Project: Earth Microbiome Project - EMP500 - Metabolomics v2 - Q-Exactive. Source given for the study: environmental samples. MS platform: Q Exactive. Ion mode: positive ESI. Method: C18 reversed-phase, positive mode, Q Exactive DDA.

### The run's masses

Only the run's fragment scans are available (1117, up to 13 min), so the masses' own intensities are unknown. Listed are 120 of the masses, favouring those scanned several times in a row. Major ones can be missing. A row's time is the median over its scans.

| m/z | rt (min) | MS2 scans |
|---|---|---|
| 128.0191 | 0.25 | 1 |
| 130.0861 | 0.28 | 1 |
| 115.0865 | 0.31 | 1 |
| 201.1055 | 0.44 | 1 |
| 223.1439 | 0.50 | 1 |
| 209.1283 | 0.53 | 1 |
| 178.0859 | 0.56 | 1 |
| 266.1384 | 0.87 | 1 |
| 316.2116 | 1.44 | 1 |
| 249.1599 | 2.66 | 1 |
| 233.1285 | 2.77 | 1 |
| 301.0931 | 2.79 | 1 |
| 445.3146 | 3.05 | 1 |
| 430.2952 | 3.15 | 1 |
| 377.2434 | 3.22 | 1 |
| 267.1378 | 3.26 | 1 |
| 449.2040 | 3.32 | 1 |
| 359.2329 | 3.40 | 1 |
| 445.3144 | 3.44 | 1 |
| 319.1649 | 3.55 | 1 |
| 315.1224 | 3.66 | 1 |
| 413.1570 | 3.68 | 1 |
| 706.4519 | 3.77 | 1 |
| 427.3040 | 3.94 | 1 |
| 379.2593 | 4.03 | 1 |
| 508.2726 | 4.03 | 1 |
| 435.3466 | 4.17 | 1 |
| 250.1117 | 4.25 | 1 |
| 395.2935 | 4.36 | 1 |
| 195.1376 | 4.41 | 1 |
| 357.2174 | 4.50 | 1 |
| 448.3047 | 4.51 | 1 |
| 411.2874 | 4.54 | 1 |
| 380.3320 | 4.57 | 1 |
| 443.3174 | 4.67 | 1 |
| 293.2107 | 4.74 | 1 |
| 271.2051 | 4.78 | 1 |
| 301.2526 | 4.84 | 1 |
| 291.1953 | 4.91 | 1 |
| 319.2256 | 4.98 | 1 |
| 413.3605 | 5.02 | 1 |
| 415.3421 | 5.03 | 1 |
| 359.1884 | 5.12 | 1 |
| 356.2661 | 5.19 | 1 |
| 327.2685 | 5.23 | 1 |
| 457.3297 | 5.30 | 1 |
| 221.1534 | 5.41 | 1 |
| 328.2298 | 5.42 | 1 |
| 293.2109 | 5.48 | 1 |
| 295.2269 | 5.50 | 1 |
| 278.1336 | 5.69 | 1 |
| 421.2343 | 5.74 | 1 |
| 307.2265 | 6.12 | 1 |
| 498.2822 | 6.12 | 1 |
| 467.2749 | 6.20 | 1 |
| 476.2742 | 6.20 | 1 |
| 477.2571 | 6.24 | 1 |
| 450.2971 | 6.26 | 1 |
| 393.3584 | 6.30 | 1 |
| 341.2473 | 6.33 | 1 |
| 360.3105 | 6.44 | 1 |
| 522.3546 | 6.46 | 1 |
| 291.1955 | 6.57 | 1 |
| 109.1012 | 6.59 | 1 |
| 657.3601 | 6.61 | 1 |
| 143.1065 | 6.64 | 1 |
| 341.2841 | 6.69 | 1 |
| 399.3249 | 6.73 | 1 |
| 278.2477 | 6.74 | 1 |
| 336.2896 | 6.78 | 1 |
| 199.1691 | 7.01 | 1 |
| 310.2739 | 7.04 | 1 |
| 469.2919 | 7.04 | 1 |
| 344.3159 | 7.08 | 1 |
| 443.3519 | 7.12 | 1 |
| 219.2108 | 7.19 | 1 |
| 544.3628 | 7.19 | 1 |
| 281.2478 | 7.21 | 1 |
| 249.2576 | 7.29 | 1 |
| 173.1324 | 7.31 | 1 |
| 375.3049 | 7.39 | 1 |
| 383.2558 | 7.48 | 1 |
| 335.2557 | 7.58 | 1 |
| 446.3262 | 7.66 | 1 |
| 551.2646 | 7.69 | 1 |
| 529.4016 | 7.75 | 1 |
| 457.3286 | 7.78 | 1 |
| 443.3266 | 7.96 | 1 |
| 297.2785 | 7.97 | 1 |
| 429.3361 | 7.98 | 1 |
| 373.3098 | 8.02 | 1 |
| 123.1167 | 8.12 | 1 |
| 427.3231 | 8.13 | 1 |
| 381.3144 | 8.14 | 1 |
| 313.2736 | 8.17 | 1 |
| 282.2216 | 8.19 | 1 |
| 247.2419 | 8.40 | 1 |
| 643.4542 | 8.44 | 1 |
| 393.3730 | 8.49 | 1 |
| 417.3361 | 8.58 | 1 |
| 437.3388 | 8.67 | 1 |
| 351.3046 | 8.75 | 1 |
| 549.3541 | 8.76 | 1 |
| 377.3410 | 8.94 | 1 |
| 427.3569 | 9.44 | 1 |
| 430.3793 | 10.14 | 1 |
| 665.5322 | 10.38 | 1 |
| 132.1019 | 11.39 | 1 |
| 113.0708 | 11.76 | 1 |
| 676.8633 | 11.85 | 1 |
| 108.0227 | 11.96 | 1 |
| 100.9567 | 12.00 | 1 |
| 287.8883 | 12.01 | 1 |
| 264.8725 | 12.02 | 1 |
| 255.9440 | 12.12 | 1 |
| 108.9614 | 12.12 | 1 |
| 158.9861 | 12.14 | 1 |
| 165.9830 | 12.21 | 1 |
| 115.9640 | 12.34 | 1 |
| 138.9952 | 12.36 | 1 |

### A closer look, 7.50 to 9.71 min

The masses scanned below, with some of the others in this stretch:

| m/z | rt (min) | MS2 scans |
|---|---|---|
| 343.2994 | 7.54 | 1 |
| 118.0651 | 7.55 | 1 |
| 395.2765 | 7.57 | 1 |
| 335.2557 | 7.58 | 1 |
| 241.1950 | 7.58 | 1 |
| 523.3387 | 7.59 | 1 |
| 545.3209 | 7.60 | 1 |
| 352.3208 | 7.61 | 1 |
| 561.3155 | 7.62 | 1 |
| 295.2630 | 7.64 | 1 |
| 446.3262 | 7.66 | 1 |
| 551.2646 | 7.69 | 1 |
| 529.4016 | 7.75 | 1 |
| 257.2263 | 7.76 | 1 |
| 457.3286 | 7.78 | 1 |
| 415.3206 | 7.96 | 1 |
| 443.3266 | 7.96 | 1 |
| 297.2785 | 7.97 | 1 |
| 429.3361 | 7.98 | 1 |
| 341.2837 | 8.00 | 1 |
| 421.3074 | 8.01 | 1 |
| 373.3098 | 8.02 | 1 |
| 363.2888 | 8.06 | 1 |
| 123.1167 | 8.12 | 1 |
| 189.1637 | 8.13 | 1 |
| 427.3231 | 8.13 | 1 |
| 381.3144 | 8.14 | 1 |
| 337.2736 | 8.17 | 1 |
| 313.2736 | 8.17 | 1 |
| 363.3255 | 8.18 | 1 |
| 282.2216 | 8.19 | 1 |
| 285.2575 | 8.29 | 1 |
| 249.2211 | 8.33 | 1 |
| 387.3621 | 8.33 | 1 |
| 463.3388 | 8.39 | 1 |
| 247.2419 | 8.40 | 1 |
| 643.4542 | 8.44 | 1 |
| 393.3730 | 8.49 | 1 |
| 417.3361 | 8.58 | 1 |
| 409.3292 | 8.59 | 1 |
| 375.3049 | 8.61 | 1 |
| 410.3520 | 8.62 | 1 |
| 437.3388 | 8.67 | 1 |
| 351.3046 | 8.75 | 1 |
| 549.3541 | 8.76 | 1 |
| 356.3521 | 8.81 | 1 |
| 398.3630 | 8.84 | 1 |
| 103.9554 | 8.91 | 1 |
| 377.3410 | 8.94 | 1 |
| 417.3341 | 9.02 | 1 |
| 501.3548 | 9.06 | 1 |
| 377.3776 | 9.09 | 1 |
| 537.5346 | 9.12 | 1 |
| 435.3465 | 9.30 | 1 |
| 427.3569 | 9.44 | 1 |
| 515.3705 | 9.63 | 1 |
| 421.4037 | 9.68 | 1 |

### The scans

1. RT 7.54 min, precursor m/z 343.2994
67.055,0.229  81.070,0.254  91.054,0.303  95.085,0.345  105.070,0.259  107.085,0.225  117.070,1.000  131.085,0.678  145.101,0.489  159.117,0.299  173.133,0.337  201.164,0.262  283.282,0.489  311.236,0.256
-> By mass alone: 173.133 C13H17+, 159.117 C12H15+, 145.101 C11H13+, 131.085 C10H11+, 117.070 C9H9+, 107.085 C8H11+, 105.070 C8H9+, 95.085 C7H11+, 91.054 C7H7+, 81.070 C6H9+, 67.055 C5H7+. Commonly read as 91.054 (benzyl or tropylium), though other structures fit.

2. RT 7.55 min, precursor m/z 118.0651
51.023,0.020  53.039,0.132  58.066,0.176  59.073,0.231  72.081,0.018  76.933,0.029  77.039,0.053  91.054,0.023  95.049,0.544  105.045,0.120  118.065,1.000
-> Tentative composition C8H8N+.

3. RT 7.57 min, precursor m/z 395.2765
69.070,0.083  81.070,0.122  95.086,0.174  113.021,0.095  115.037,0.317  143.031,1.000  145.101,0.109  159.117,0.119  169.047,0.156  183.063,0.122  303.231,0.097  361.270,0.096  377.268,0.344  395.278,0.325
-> Tentative composition C21H40NaO5+. This ion alone may not settle the call.
Peak assignments: 395.278 C21H40NaO5+ (precursor); 303.231 C20H31O2+; 183.063 C7H12NaO4+; 169.047 C6H10NaO4+; 159.117 C12H15+; 145.101 C11H13+; 143.031 C4H8NaO4+; 115.037 C3H8NaO3+; 113.021 C3H6NaO3+; 95.086 C7H11+; 81.070 C6H9+; 69.070 C5H9+

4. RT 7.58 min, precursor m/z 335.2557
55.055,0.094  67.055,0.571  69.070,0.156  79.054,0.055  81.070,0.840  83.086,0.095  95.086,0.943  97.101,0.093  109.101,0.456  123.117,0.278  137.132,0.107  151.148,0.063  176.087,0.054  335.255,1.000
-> Tentative composition C19H36NaO3+.
Peak assignments: 335.255 C19H36NaO3+ (precursor); 151.148 C11H19+; 137.132 C10H17+; 123.117 C9H15+; 109.101 C8H13+; 97.101 C7H13+; 95.086 C7H11+; 83.086 C6H11+; 81.070 C6H9+; 79.054 C6H7+; 69.070 C5H9+; 67.055 C5H7+; 55.055 C4H7+

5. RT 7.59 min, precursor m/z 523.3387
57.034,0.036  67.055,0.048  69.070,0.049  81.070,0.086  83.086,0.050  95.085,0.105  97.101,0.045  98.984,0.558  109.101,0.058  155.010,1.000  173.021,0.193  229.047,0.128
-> Tentative composition C26H52O8P+.
Peak assignments: 229.047 C6H14O7P+; 173.021 C3H10O6P+; 155.010 C3H8O5P+; 109.101 C8H13+; 98.984 H4O4P+; 97.101 C7H13+; 95.085 C7H11+; 83.086 C6H11+; 81.070 C6H9+; 69.070 C5H9+; 67.055 C5H7+

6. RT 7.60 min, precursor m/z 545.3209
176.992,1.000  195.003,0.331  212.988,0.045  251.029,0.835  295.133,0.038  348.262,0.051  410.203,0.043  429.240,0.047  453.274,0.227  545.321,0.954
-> Probably LPG O-20:2, C26H51O8P, as [M+Na]+.
Peak assignments: 545.321 C26H51NaO8P+ (precursor); 453.274 C23H43NaO5P+; 251.029 C6H13NaO7P+; 195.003 C3H9NaO6P+; 176.992 C3H7NaO5P+

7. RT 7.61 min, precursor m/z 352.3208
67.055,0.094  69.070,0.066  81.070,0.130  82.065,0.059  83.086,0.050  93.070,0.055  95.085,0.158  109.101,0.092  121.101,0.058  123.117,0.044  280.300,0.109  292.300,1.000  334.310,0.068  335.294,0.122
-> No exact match. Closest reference: Cer 20:1;O2 ([M+H-H2O]+ 324.2897), shifted by +28.0313 (+C2H4). (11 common, 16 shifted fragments) Ion formula C22H42NO2+. The scaffold is a hypothesis.
Peak assignments: 334.310 C22H40NO+; 292.300 C20H38N+; 280.300 C19H38N+; 123.117 C9H15+; 109.101 C8H13+; 95.085 C7H11+; 93.070 C7H9+; 83.086 C6H11+; 82.065 C5H8N+; 81.070 C6H9+; 69.070 C5H9+; 67.055 C5H7+

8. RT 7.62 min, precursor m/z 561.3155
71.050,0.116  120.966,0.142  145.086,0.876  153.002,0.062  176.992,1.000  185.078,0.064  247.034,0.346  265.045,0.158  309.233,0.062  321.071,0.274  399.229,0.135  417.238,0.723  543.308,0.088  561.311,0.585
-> By mass alone: 145.086 C7H13O3+, 71.050 C4H7O+.

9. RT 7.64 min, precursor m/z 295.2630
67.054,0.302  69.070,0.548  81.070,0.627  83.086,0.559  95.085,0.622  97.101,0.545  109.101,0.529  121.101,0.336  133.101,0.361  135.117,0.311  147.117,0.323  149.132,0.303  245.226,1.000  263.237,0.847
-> A weak lead: FA 18:1;O methyl ester, C19H36O3, [M+H-H2O]+.
Peak assignments: 263.237 C18H31O+; 245.226 C18H29+; 149.132 C11H17+; 147.117 C11H15+; 135.117 C10H15+; 133.101 C10H13+; 109.101 C8H13+; 97.101 C7H13+; 95.085 C7H11+; 83.086 C6H11+; 81.070 C6H9+; 69.070 C5H9+; 67.054 C5H7+

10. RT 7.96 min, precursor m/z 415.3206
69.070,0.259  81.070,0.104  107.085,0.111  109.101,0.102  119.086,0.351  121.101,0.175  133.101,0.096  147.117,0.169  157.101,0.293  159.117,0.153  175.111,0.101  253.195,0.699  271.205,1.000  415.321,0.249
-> Tentative: diosgenin (C27H42O3, [M+H]+), C1OC2(CCC1C)OC1CC3C4CC=C5CC(O)CCC5(C)C4CCC3(C)C1C2C, or a close isomer.
Peak assignments: 415.321 C27H43O3+ (precursor); 271.205 C19H27O+; 253.195 C19H25+; 175.111 C12H15O+; 159.117 C12H15+; 157.101 C12H13+; 147.117 C11H15+; 133.101 C10H13+; 119.086 C9H11+; 109.101 C8H13+; 107.085 C8H11+; 69.070 C5H9+

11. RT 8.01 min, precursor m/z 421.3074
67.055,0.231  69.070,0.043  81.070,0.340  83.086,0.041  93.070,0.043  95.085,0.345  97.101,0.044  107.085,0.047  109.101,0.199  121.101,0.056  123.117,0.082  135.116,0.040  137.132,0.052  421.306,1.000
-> Composition C27H42NaO2+; not identified further. This ion alone may not settle the call.
Peak assignments: 421.306 C27H42NaO2+ (precursor); 137.132 C10H17+; 135.116 C10H15+; 123.117 C9H15+; 109.101 C8H13+; 107.085 C8H11+; 97.101 C7H13+; 95.085 C7H11+; 93.070 C7H9+; 83.086 C6H11+; 81.070 C6H9+; 69.070 C5H9+; 67.055 C5H7+

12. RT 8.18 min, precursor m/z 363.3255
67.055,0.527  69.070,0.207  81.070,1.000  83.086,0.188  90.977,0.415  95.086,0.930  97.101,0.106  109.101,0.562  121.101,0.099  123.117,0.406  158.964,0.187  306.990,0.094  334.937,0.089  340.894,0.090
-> Composition C24H43O2+; not identified further.
Peak assignments: 123.117 C9H15+; 109.101 C8H13+; 97.101 C7H13+; 95.086 C7H11+; 83.086 C6H11+; 81.070 C6H9+; 69.070 C5H9+; 67.055 C5H7+

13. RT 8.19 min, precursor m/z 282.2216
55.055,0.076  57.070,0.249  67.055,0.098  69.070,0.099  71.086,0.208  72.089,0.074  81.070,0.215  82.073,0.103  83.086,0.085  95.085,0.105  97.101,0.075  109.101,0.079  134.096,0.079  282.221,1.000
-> Composition C20H28N+; not identified further.
Peak assignments: 282.221 C20H28N+ (precursor); 134.096 C9H12N+; 109.101 C8H13+; 97.101 C7H13+; 95.085 C7H11+; 83.086 C6H11+; 81.070 C6H9+; 71.086 C5H11+; 69.070 C5H9+; 67.055 C5H7+; 57.070 C4H9+; 55.055 C4H7+

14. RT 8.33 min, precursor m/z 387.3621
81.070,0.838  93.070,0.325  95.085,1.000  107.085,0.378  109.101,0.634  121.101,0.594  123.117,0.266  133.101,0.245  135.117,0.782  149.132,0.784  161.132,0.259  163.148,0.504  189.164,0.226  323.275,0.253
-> Composition C27H47O+; not identified further. Class: Steroids and steroid derivatives.
Peak assignments: 189.164 C14H21+; 163.148 C12H19+; 161.132 C12H17+; 149.132 C11H17+; 135.117 C10H15+; 133.101 C10H13+; 123.117 C9H15+; 109.101 C8H13+; 107.085 C8H11+; 95.085 C7H11+; 93.070 C7H9+; 81.070 C6H9+
Structure candidates for C27H46O [M+H]+, most likely first: CC(CO)CC=CC(C)C1CCC2C3CCC4CCCCC4(C)C3CCC12C: 11%; Cholestan-3-One, CC(C)CCCC(C)C1CCC2C3CCC4CC(=O)CCC4(C)C3CCC12C: 8%; CCCC(=O)CCC(C)C1CCC2C3CCC4CCCCC4(C)C3CCC12C: 4%; something else: 77%

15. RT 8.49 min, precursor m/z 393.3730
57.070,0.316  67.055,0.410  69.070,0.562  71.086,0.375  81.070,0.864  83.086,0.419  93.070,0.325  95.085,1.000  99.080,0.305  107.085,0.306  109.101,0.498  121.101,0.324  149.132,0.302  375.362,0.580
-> Composition C26H49O2+; not identified further.
Peak assignments: 375.362 C26H47O+; 149.132 C11H17+; 109.101 C8H13+; 107.085 C8H11+; 99.080 C6H11O+; 95.085 C7H11+; 93.070 C7H9+; 83.086 C6H11+; 81.070 C6H9+; 71.086 C5H11+; 69.070 C5H9+; 67.055 C5H7+; 57.070 C4H9+

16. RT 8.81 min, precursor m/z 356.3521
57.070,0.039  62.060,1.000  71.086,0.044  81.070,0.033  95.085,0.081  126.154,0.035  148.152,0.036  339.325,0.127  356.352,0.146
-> N-acylethanolamine; NAE 20:0; C22H45NO2; [M+H]+.
Peak assignments: 356.352 C22H46NO2+ (precursor); 339.325 C22H43O2+; 95.085 C7H11+; 71.086 C5H11+; 62.060 C2H8NO+

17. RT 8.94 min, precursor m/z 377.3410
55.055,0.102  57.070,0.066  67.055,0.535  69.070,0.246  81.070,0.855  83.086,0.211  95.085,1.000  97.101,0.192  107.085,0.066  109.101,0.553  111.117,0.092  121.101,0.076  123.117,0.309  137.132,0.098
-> Composition C25H45O2+; not identified further.
Peak assignments: 137.132 C10H17+; 123.117 C9H15+; 111.117 C8H15+; 109.101 C8H13+; 107.085 C8H11+; 97.101 C7H13+; 95.085 C7H11+; 83.086 C6H11+; 81.070 C6H9+; 69.070 C5H9+; 67.055 C5H7+; 57.070 C4H9+; 55.055 C4H7+

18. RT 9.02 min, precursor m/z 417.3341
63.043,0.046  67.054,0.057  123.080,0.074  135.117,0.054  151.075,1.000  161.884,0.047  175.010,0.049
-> By mass alone: 135.117 C10H15+, 123.080 C8H11O+, 67.054 C5H7+. Formula candidates: C25H46NaO3+, score 0.08.

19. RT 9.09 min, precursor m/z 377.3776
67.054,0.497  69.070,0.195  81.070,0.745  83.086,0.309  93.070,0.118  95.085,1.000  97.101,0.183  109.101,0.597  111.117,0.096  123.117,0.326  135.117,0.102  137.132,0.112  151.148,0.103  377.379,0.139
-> Formula candidates: C26H49O+, score 0.90. Assuming C26H49O+: fragment formulas: 151.148 C11H19+, 137.132 C10H17+, 135.117 C10H15+, 123.117 C9H15+, 111.117 C8H15+, 109.101 C8H13+, 97.101 C7H13+, 95.085 C7H11+, 93.070 C7H9+, 83.086 C6H11+, 81.070 C6H9+, 69.070 C5H9+, 67.054 C5H7+.

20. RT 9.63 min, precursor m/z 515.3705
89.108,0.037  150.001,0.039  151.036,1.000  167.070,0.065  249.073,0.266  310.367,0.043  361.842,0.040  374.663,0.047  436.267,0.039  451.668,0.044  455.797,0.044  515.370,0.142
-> Formula candidates: C30H52NaO5+, score 0.14.

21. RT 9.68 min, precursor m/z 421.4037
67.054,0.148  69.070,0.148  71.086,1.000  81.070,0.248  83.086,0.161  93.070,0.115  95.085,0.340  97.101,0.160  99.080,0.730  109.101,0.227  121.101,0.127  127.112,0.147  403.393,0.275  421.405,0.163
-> Composition C28H53O2+; not identified further.
Peak assignments: 421.405 C28H53O2+ (precursor); 403.393 C28H51O+; 127.112 C8H15O+; 109.101 C8H13+; 99.080 C6H11O+; 97.101 C7H13+; 95.085 C7H11+; 93.070 C7H9+; 83.086 C6H11+; 81.070 C6H9+; 71.086 C5H11+; 69.070 C5H9+; 67.054 C5H7+

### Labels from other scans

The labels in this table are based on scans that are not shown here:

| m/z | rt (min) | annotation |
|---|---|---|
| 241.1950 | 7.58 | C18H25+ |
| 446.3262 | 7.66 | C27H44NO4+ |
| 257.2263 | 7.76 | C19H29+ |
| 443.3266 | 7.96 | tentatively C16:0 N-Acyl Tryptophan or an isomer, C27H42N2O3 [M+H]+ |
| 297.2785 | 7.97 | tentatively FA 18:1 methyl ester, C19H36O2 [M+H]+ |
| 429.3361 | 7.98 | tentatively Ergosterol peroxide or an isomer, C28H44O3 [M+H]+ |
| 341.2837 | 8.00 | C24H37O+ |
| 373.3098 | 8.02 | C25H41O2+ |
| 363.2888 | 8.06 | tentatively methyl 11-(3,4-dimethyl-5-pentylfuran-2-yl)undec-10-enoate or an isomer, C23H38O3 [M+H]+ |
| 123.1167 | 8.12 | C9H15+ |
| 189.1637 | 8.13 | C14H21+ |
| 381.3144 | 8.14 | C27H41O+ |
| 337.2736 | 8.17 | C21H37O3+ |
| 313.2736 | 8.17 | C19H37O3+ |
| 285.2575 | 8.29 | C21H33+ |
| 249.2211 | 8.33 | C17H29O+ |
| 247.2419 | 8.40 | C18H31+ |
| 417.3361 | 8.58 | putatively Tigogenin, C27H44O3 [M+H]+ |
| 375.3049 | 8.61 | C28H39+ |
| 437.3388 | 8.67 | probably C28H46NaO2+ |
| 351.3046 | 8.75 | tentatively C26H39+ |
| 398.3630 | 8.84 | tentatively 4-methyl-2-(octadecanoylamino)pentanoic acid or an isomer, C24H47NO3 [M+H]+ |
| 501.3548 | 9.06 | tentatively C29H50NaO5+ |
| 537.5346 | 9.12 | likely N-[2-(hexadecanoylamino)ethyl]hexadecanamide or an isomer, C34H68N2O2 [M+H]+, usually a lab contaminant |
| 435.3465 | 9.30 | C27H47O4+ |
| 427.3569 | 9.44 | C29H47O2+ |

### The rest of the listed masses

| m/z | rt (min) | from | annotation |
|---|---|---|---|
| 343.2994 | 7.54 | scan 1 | unassigned |
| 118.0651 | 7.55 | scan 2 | tentatively C8H8N+ |
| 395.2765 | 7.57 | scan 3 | tentatively C21H40NaO5+ |
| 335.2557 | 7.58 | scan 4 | tentatively C19H36NaO3+ |
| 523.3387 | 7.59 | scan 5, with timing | probably [M+H]+ of the molecule that gives 545.3209 (likely LPG O-20:2) |
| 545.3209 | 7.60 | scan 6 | likely LPG O-20:2, C26H51O8P [M+Na]+ |
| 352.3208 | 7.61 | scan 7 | C22H42NO2+ |
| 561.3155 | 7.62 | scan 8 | unassigned |
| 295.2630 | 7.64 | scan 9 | tentatively FA 18:1;O methyl ester, C19H36O3 [M+H-H2O]+ |
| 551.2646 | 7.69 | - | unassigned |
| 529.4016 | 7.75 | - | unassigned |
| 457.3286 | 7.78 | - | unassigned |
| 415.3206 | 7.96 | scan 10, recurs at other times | tentatively diosgenin or an isomer, C27H42O3 [M+H]+ (perhaps background, or a peak's tail) |
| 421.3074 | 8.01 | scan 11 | probably C27H42NaO2+ |
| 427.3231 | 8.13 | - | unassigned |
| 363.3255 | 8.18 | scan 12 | C24H43O2+ |
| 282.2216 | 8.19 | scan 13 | C20H28N+ |
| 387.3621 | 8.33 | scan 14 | C27H47O+ |
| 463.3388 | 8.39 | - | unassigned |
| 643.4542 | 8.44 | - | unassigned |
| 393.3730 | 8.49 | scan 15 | C26H49O2+ |
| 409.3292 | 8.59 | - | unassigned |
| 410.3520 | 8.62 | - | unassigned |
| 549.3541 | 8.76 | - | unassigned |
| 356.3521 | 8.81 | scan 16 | NAE 20:0, C22H45NO2 [M+H]+ |
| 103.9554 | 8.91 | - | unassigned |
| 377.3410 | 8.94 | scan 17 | C25H45O2+ |
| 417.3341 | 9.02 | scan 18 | unassigned |
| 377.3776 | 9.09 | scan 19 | unassigned |
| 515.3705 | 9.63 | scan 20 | unassigned |
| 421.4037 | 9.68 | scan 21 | C28H53O2+ |

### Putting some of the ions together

- At 7.60 min, 2 masses probably come from one molecule, likely LPG O-20:2 (C26H51O8P): 545.3209 [M+Na]+ and 523.3387 [M+H]+.